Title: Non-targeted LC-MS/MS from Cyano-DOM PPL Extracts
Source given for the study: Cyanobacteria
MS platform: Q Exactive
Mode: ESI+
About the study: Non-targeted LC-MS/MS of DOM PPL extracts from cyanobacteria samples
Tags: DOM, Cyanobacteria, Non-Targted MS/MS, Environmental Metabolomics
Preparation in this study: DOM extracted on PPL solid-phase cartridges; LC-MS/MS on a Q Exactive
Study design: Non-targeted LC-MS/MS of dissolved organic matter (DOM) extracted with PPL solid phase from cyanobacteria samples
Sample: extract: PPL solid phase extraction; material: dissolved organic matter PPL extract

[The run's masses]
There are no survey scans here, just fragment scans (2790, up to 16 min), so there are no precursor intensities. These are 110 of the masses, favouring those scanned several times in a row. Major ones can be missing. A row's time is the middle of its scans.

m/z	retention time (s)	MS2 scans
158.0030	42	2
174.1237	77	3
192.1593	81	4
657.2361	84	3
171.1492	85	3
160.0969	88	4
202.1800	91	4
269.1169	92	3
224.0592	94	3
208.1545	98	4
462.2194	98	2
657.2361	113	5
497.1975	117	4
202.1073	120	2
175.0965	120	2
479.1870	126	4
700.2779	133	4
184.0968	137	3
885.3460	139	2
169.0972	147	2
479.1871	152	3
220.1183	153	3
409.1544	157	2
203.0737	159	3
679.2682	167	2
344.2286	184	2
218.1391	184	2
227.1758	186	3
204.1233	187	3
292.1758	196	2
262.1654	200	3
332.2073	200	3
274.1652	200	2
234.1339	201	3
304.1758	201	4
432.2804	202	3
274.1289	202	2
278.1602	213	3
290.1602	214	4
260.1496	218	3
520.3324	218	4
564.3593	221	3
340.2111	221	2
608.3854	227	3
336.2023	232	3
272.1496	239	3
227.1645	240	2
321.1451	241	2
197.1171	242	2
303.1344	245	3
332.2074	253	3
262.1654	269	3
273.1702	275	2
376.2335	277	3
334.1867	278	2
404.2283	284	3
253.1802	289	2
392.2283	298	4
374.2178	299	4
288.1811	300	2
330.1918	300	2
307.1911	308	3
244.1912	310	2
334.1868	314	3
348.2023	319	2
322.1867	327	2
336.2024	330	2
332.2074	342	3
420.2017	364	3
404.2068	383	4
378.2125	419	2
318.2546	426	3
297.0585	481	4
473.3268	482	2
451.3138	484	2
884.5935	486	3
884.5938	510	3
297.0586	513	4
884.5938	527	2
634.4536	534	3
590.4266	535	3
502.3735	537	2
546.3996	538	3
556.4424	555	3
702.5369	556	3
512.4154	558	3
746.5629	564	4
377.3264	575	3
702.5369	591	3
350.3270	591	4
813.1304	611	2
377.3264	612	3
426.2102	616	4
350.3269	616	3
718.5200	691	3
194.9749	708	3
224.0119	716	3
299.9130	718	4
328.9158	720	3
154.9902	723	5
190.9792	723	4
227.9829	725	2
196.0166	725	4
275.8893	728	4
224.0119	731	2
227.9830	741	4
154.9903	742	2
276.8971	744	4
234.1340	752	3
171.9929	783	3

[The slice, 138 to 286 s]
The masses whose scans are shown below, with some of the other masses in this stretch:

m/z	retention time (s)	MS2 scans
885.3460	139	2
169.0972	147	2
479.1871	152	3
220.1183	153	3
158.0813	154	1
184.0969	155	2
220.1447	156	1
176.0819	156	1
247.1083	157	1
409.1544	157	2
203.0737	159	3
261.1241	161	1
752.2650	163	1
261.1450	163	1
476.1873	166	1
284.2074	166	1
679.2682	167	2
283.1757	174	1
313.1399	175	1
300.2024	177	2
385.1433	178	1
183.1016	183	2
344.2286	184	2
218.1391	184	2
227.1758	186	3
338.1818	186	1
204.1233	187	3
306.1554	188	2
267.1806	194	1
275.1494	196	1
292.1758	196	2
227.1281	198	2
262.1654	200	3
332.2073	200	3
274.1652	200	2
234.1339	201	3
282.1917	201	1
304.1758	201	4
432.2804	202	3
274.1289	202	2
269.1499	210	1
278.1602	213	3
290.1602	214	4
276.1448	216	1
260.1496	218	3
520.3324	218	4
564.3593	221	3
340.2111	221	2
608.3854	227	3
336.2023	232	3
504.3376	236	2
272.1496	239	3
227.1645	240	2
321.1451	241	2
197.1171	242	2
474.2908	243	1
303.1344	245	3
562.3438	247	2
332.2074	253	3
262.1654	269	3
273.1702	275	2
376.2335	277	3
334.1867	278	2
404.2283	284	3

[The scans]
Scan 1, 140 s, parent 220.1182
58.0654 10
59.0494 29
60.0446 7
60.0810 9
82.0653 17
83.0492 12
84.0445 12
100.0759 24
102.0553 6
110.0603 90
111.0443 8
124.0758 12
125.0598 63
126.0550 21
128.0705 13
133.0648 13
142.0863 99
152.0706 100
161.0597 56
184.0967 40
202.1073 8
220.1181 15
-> C9H18NO5+; most likely C9H17NO5 as [M+H]+. No structure assigned. Class: Organooxygen compounds.
Possible structures for C9H17NO5 [M+H]+ (probability):
N-(2,4-dihydroxy-5-methoxy-6-methyloxan-3-yl)acetamide, COC1C(C)OC(O)C(NC(C)=O)C1O (25%)
COC1C(O)OC(C)C(NC(C)=O)C1O (8%)
something else (67%)
Annotated peaks:
m/z 58.0654 C3H8N+ loss of C6H10O5
m/z 59.0494 C3H7O+ loss of C6H11NO4
m/z 60.0446 C2H6NO+ loss of C7H12O4
m/z 60.0810 C3H10N+ loss of C6H8O5
m/z 82.0653 C5H8N+ loss of C4H10O5
m/z 83.0492 C5H7O+ loss of C4H11NO4
m/z 84.0445 C4H6NO+ loss of C5H12O4
m/z 100.0759 C5H10NO+ loss of C4H8O4
m/z 102.0553 C4H8NO2+ loss of C5H10O3
m/z 110.0603 C6H8NO+
m/z 111.0443 C6H7O2+
m/z 124.0758 C7H10NO+
m/z 125.0598 C7H9O2+
m/z 126.0550 C6H8NO2+
m/z 128.0705 C6H10NO2+ loss of C3H8O3
m/z 142.0863 C7H12NO2+ loss of C2H6O3
m/z 152.0706 C8H10NO2+
m/z 184.0967 C9H14NO3+ loss of 2 H2O
m/z 202.1073 C9H16NO4+ loss of H2O
m/z 220.1181 C9H18NO5+ (precursor)

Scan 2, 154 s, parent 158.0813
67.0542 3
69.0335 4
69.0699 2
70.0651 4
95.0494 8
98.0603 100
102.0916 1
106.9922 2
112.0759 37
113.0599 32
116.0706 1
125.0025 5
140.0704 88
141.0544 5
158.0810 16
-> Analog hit: pantothenic acid | CC(C)(CO)C(O)C(=O)NCCC(=O)O | [M+H-2H2O]+ | delta -26.0157 | -C2H2. Ion formula C7H12NO3+. The formula is firmer than the structure.
Annotated peaks:
m/z 67.0542 C5H7+ loss of C2H5NO3
m/z 69.0335 C4H5O+ loss of C3H7NO2
m/z 69.0699 C5H9+ loss of C2H3NO3
m/z 70.0651 C4H8N+ loss of C3H4O3
m/z 95.0494 C6H7O+ loss of CH5NO2
m/z 98.0603 C5H8NO+ loss of C2H4O2
m/z 102.0916 C5H12NO+ loss of C2O2
m/z 112.0759 C6H10NO+ loss of CH2O2
m/z 113.0599 C6H9O2+ loss of CH3NO
m/z 116.0706 C5H10NO2+ loss of C2H2O
m/z 140.0704 C7H10NO2+ loss of H2O
m/z 158.0810 C7H12NO3+ (precursor)

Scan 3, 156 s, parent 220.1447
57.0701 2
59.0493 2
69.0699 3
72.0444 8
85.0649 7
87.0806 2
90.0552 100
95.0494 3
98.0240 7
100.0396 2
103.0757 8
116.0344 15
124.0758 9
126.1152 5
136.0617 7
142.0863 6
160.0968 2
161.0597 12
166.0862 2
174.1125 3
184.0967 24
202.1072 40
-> Small ions: 72.0444 C3H6NO+.

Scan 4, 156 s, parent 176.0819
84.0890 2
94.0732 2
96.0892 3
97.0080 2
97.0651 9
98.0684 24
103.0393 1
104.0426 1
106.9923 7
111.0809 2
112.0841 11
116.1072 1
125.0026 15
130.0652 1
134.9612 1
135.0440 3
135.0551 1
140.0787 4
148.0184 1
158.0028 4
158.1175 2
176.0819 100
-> Small ions: 111.0809 C7H11O+, 97.0651 C6H9O+.

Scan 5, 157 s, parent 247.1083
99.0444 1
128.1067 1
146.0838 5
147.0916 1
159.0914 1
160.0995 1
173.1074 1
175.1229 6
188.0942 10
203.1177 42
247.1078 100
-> C13H15N2O3+; most likely C13H14N2O3 as [M+H]+. No structure assigned.
Possible structures for C13H14N2O3 [M+H]+ (probability):
CCC1(O)C(=O)OCc2cn3cc(C)nc3cc21 (in silico) (19%)
something else (81%)
Annotated peaks:
m/z 146.0838 C9H10N2+•
m/z 175.1229 C11H15N2+ loss of C2O3
m/z 188.0942 C11H12N2O+•
m/z 203.1177 C12H15N2O+ loss of CO2
m/z 247.1078 C13H15N2O3+ (precursor)

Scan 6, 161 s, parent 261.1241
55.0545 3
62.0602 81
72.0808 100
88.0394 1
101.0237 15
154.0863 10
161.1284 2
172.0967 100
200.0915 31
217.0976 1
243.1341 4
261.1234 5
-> Ion formula probably C14H17N2O3+.
Annotated peaks:
m/z 62.0602 C2H8NO+ loss of C12H9NO2
m/z 72.0808 C4H10N+ loss of C10H7NO3
m/z 101.0237 C4H5O3+ loss of C10H12N2
m/z 154.0863 C8H12NO2+ loss of C6H5NO
m/z 172.0967 C8H14NO3+ loss of C6H3N
m/z 261.1234 C14H17N2O3+ (precursor)

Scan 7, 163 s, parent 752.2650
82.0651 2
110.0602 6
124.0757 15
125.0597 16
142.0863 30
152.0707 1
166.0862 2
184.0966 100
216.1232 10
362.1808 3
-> Formula only (level 4): ion C24H50NO25+; adduct uncertain.
Annotated peaks:
m/z 125.0597 C7H9O2+
m/z 184.0966 C9H14NO3+
m/z 216.1232 C10H18NO4+

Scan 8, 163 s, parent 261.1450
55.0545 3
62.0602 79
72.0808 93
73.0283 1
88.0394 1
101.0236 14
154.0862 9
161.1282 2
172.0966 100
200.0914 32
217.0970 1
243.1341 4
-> C11H21N2O5+; most likely C11H20N2O5 as [M+H]+. No structure assigned.
Annotated peaks:
m/z 62.0602 C2H8NO+ loss of C9H13NO4
m/z 72.0808 C4H10N+ loss of C7H11NO5
m/z 101.0236 C4H5O3+ loss of C7H16N2O2
m/z 154.0862 C8H12NO2+ loss of C3H9NO3
m/z 172.0966 C8H14NO3+ loss of C3H7NO2
m/z 200.0914 C9H14NO4+ loss of C2H7NO

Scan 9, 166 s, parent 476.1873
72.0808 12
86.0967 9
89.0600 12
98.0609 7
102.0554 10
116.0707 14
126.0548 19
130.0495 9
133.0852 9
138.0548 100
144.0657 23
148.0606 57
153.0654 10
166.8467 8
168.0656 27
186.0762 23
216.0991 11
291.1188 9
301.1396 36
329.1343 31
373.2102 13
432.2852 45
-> Tentatively (anNAM)-Ae, CC(=O)NC1C2OCC(O2)C(O)C1OC(C)C(=O)NC(C)C(=O)NC(CCC(=O)O)C(=O)O or a related isomer (C19H29N3O11, [M+H]+). Class: Carboxylic acids and derivatives.
Annotated peaks:
m/z 72.0808 C4H10N+
m/z 86.0967 C5H12N+
m/z 89.0600 C4H9O2+
m/z 98.0609 C5H8NO+
m/z 102.0554 C4H8NO2+
m/z 116.0707 C5H10NO2+
m/z 126.0548 C6H8NO2+
m/z 130.0495 C5H8NO3+
m/z 133.0852 C6H13O3+
m/z 138.0548 C7H8NO2+
m/z 144.0657 C6H10NO3+
m/z 148.0606 C5H10NO4+
m/z 153.0654 C7H9N2O2+
m/z 168.0656 C8H10NO3+
m/z 186.0762 C8H12NO4+
m/z 291.1188 C11H19N2O7+ loss of C8H11NO4
m/z 301.1396 C13H21N2O6+ loss of C6H9NO5
m/z 329.1343 C14H21N2O7+ loss of C5H9NO4

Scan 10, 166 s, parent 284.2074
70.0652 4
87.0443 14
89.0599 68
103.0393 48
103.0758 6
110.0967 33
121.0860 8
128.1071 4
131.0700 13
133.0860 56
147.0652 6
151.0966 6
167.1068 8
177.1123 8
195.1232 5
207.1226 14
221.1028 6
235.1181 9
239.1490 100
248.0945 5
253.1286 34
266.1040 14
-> Composition C12H30NO6+; not identified further.
Annotated peaks:
m/z 87.0443 C4H7O2+
m/z 89.0599 C4H9O2+
m/z 103.0393 C4H7O3+
m/z 103.0758 C5H11O2+
m/z 121.0860 C5H13O3+ loss of C7H17NO3
m/z 131.0700 C6H11O3+
m/z 133.0860 C6H13O3+
m/z 147.0652 C6H11O4+
m/z 151.0966 C6H15O4+ loss of C6H15NO2
m/z 167.1068 C10H15O2+
m/z 195.1232 C8H19O5+ loss of C4H11NO
m/z 207.1226 C9H19O5+
m/z 239.1490 C10H23O6+ loss of C2H7N

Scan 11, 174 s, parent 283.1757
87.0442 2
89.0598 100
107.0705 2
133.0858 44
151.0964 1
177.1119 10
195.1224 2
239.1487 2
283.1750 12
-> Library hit: Hexaethylene glycol; C12H26O7; [M+H]+; OCCOCCOCCOCCOCCOCCO.
Annotated peaks:
m/z 87.0442 C4H7O2+
m/z 89.0598 C4H9O2+ (*CCOCCO)
m/z 133.0858 C6H13O3+ (*CCOCCOCCO)
m/z 151.0964 C6H15O4+ (*OCCOCCOCCO)
m/z 177.1119 C8H17O4+ (*CCOCCOCCOCCO)
m/z 195.1224 C8H19O5+ (*OCCOCCOCCOCCO)
m/z 239.1487 C10H23O6+ loss of C2H4O
m/z 283.1750 C12H27O7+ (precursor)

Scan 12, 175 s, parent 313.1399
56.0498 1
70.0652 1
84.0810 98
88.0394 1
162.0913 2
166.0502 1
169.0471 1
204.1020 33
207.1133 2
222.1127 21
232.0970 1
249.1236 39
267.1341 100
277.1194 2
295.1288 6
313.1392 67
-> Composition C14H21N2O6+; not identified further.
Annotated peaks:
m/z 84.0810 C5H10N+
m/z 204.1020 C12H14NO2+ loss of C2H7NO4
m/z 222.1127 C12H16NO3+ loss of C2H5NO3
m/z 249.1236 C13H17N2O3+ loss of CH2O2 + H2O
m/z 267.1341 C13H19N2O4+ loss of CH2O2
m/z 295.1288 C14H19N2O5+ loss of H2O
m/z 313.1392 C14H21N2O6+ (precursor)

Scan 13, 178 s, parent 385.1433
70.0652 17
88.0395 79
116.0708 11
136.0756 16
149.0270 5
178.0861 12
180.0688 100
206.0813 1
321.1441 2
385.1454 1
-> C17H25N2O6S+; most likely C17H24N2O6S as [M+H]+. No structure assigned. Class: Carboxylic acids and derivatives.
Possible structures for C17H24N2O6S [M+H]+ (probability):
CC(=O)NC(Cc1ccc(O)cc1)C(=O)N(C)C(CC[S+](C)[O-])C(=O)O (in silico) (10%)
something else (90%)
Annotated peaks:
m/z 70.0652 C4H8N+
m/z 88.0395 C3H6NO2+
m/z 116.0708 C5H10NO2+
m/z 136.0756 C8H10NO+
m/z 149.0270 C5H9O3S+
m/z 178.0861 C10H12NO2+
m/z 180.0688 C6H14NO3S+
m/z 385.1454 C17H25N2O6S+ (precursor)

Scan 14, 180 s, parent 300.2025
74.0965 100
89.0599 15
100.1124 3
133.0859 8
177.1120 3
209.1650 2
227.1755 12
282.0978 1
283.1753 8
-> Elutes with scan 11, and together they fit one molecule, C12H26O7, as [M+H]+ there and [M+NH4]+ here. That would make the ion C12H30NO7+.
Annotated peaks:
m/z 89.0599 C4H9O2+
m/z 133.0859 C6H13O3+
m/z 283.1753 C12H27O7+ loss of NH3

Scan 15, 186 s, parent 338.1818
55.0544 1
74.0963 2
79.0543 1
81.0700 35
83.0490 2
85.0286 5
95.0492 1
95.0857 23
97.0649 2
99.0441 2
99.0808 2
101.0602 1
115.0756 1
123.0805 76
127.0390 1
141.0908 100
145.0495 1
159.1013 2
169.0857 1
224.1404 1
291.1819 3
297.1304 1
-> C14H28NO8+; most likely C14H24O8 as [M+NH4]+. No structure assigned.
Annotated peaks:
m/z 81.0700 C6H9+
m/z 85.0286 C4H5O2+
m/z 95.0857 C7H11+
m/z 123.0805 C8H11O+
m/z 141.0908 C8H13O2+ loss of C6H15NO6

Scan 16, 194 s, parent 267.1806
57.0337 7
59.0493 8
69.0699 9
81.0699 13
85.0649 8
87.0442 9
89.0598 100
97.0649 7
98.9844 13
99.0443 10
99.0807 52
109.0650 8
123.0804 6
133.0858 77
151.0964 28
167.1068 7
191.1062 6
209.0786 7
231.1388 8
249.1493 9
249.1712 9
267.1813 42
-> C12H27O6+; most likely C12H26O6 as [M+H]+. No structure assigned.
Annotated peaks:
m/z 57.0337 C3H5O+
m/z 59.0493 C3H7O+
m/z 69.0699 C5H9+
m/z 81.0699 C6H9+
m/z 85.0649 C5H9O+
m/z 87.0442 C4H7O2+
m/z 89.0598 C4H9O2+ loss of C8H18O4
m/z 97.0649 C6H9O+
m/z 99.0443 C5H7O2+
m/z 99.0807 C6H11O+
m/z 109.0650 C7H9O+
m/z 123.0804 C8H11O+
m/z 133.0858 C6H13O3+ loss of C6H14O3
m/z 151.0964 C6H15O4+ loss of C6H12O2
m/z 167.1068 C10H15O2+
m/z 267.1813 C12H27O6+ (precursor)

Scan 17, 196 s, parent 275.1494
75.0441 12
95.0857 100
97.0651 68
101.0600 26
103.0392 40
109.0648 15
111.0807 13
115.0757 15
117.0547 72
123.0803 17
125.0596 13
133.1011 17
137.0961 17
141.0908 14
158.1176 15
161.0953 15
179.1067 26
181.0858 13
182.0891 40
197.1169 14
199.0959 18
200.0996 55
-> C13H23O6+; most likely C13H22O6 as [M+H]+. No structure assigned.
Annotated peaks:
m/z 75.0441 C3H7O2+
m/z 95.0857 C7H11+ loss of C6H12O6
m/z 97.0651 C6H9O+ loss of C7H14O5
m/z 101.0600 C5H9O2+ loss of C8H14O4
m/z 103.0392 C4H7O3+ loss of C9H16O3
m/z 109.0648 C7H9O+ loss of C6H14O5
m/z 111.0807 C7H11O+ loss of C6H12O5
m/z 115.0757 C6H11O2+ loss of C7H12O4
m/z 117.0547 C5H9O3+ loss of C8H14O3
m/z 123.0803 C8H11O+ loss of C5H12O5
m/z 125.0596 C7H9O2+ loss of C6H14O4
m/z 133.1011 C10H13+
m/z 137.0961 C9H13O+ loss of C4H10O5
m/z 141.0908 C8H13O2+ loss of C5H10O4
m/z 161.0953 C11H13O+
m/z 179.1067 C11H15O2+
m/z 181.0858 C10H13O3+
m/z 197.1169 C11H17O3+ loss of C2H6O3
m/z 199.0959 C10H15O4+ loss of C3H8O2

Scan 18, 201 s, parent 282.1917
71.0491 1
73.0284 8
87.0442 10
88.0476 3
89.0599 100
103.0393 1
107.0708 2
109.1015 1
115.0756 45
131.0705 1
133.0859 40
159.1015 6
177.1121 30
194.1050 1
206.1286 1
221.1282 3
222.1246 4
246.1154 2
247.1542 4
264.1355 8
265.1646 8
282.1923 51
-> Likely 18-Crown-6, C1COCCOCCOCCOCCOCCO1 (C12H24O6, [M+NH4]+). Class: Organooxygen compounds.
Possible structures for C12H24O6 [M+NH4]+ (probability):
18-Crown-6, C1COCCOCCOCCOCCOCCO1 (77%)
something else (23%)
Annotated peaks:
m/z 73.0284 C3H5O2+
m/z 87.0442 C4H7O2+
m/z 89.0599 C4H9O2+ loss of C8H19NO4
m/z 115.0756 C6H11O2+
m/z 133.0859 C6H13O3+ loss of C6H15NO3
m/z 177.1121 C8H17O4+ loss of C4H11NO2
m/z 265.1646 C12H25O6+ loss of NH3
m/z 282.1923 C12H28NO6+ (precursor)

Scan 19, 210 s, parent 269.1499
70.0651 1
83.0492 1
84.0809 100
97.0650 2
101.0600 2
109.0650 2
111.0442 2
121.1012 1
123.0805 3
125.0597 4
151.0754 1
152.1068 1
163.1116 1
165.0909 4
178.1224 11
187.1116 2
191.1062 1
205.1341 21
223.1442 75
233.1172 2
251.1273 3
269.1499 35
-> C13H21N2O4+; most likely C13H20N2O4 as [M+H]+. No structure assigned. Class: Carboxylic acids and derivatives.
Possible structures for C13H20N2O4 [M+H]+ (probability):
C#CC1CCOC1C(=O)NCCCCC(N)C(=O)O (10%)
something else (90%)
Annotated peaks:
m/z 84.0809 C5H10N+ loss of C8H11NO4
m/z 125.0597 C7H9O2+ loss of C6H12N2O2
m/z 165.0909 C10H13O2+ loss of C3H8N2O2
m/z 178.1224 C11H16NO+ loss of C2H5NO3
m/z 205.1341 C12H17N2O+ loss of CH2O2 + H2O
m/z 223.1442 C12H19N2O2+ loss of CH2O2
m/z 269.1499 C13H21N2O4+ (precursor)

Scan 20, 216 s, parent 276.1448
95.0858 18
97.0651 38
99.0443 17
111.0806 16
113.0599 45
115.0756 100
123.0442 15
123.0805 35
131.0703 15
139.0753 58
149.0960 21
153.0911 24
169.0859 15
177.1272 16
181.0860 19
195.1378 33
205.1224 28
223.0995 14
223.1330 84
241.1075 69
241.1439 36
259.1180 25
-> C12H22NO6+; most likely C12H18O6 as [M+NH4]+. No structure assigned.
Annotated peaks:
m/z 95.0858 C7H11+ loss of C5H11NO6
m/z 97.0651 C6H9O+ loss of C6H13NO5
m/z 99.0443 C5H7O2+ loss of C7H15NO4
m/z 111.0806 C7H11O+ loss of C5H11NO5
m/z 113.0599 C6H9O2+ loss of C6H13NO4
m/z 115.0756 C6H11O2+ loss of C6H11NO4
m/z 123.0442 C7H7O2+
m/z 123.0805 C8H11O+ loss of C4H11NO5
m/z 131.0703 C6H11O3+ loss of C6H11NO3
m/z 139.0753 C8H11O2+ loss of C4H11NO4
m/z 149.0960 C10H13O+
m/z 153.0911 C9H13O2+ loss of C3H9NO4
m/z 169.0859 C9H13O3+ loss of C3H9NO3
m/z 181.0860 C10H13O3+
m/z 241.1075 C12H17O5+ loss of H2O + NH3
m/z 259.1180 C12H19O6+ loss of NH3

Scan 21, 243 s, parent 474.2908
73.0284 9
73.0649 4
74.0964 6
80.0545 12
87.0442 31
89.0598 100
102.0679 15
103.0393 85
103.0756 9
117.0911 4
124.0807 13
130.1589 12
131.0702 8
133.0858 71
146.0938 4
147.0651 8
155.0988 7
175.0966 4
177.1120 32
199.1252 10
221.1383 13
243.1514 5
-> Ion formula probably C20H44NO11+.
Annotated peaks:
m/z 73.0284 C3H5O2+
m/z 73.0649 C4H9O+
m/z 87.0442 C4H7O2+
m/z 89.0598 C4H9O2+
m/z 103.0393 C4H7O3+
m/z 103.0756 C5H11O2+
m/z 117.0911 C6H13O2+
m/z 131.0702 C6H11O3+
m/z 133.0858 C6H13O3+
m/z 147.0651 C6H11O4+
m/z 175.0966 C8H15O4+
m/z 177.1120 C8H17O4+
m/z 221.1383 C10H21O5+

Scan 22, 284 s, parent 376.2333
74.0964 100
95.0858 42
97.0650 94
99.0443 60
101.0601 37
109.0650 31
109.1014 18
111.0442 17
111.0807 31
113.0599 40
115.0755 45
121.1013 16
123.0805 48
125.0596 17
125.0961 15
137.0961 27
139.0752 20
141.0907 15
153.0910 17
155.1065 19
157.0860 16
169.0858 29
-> Composition C18H34NO7+; not identified further.
Annotated peaks:
m/z 95.0858 C7H11+
m/z 97.0650 C6H9O+
m/z 99.0443 C5H7O2+
m/z 101.0601 C5H9O2+
m/z 109.0650 C7H9O+
m/z 109.1014 C8H13+
m/z 111.0442 C6H7O2+
m/z 111.0807 C7H11O+
m/z 113.0599 C6H9O2+
m/z 115.0755 C6H11O2+
m/z 121.1013 C9H13+
m/z 123.0805 C8H11O+
m/z 125.0596 C7H9O2+
m/z 125.0961 C8H13O+
m/z 137.0961 C9H13O+
m/z 139.0752 C8H11O2+
m/z 141.0907 C8H13O2+
m/z 153.0910 C9H13O2+
m/z 155.1065 C9H15O2+
m/z 157.0860 C8H13O3+
m/z 169.0858 C9H13O3+

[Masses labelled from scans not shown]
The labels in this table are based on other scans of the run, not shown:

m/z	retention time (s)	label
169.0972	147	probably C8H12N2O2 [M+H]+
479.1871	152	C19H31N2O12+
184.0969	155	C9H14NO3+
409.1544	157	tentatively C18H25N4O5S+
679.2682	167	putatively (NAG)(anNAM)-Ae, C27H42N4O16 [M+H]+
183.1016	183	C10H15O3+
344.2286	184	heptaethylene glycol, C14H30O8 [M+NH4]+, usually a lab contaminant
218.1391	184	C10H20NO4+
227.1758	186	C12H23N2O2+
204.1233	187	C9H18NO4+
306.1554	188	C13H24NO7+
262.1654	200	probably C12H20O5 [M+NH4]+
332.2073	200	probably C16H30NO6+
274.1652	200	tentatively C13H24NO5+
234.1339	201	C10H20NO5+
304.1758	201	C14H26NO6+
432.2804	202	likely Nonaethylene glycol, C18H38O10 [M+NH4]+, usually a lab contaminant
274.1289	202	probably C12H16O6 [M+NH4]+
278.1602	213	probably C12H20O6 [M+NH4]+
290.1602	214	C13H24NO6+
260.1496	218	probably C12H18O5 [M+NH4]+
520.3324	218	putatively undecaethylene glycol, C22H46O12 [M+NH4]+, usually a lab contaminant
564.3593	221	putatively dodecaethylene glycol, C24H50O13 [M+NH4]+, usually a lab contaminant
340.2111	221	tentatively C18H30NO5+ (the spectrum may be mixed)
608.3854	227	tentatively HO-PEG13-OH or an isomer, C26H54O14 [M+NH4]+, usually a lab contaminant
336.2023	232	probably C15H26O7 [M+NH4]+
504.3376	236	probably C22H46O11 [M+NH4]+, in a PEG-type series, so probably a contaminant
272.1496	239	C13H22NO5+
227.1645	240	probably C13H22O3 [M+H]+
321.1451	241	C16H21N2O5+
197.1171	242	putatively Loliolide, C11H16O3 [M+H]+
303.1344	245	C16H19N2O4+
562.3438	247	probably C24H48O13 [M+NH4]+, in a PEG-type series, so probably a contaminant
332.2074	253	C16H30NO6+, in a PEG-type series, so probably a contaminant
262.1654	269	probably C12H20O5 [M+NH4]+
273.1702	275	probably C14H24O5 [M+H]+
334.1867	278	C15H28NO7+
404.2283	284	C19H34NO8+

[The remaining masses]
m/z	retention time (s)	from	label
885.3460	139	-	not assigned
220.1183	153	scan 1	probably C9H17NO5 [M+H]+
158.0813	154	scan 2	C7H12NO3+
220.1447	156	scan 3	not assigned
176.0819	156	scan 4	not assigned
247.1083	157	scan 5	probably C13H14N2O3 [M+H]+
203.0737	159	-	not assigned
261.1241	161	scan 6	tentatively C14H17N2O3+
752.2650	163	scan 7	C24H50NO25+
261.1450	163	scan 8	probably C11H20N2O5 [M+H]+
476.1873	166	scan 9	tentatively (anNAM)-Ae or an isomer, C19H29N3O11 [M+H]+
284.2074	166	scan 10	C12H30NO6+
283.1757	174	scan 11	putatively Hexaethylene glycol, C12H26O7 [M+H]+, usually a lab contaminant
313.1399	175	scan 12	C14H21N2O6+
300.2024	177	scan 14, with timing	probably [M+NH4]+ of the molecule that gives 283.1757 (putatively Hexaethylene glycol), usually a lab contaminant
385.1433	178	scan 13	probably C17H24N2O6S [M+H]+
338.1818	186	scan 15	probably C14H24O8 [M+NH4]+
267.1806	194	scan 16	probably C12H26O6 [M+H]+
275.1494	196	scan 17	probably C13H22O6 [M+H]+
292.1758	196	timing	probably [M+NH4]+ of the molecule that gives 275.1494 (C13H22O6)
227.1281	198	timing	probably [M+H-H2O]+ of the molecule that gives 262.1654 (C12H20O5)
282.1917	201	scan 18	likely 18-Crown-6, C12H24O6 [M+NH4]+, usually a lab contaminant
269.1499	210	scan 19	probably C13H20N2O4 [M+H]+
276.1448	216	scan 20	probably C12H18O6 [M+NH4]+
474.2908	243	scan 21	tentatively C20H44NO11+, in a PEG-type series, so probably a contaminant
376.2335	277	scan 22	C18H34NO7+, in a PEG-type series, so probably a contaminant

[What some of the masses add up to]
- At 174 s, 2 masses probably come from one molecule, putatively Hexaethylene glycol (C12H26O7), usually a lab contaminant: 283.1757 [M+H]+ and 300.2024 [M+NH4]+.
- At 196 s, 2 masses probably come from one molecule, C13H22O6: 275.1494 [M+H]+ and 292.1758 [M+NH4]+.
- At 200 s, 2 masses probably come from one molecule, C12H20O5: 262.1654 [M+NH4]+ and 227.1281 [M+H-H2O]+.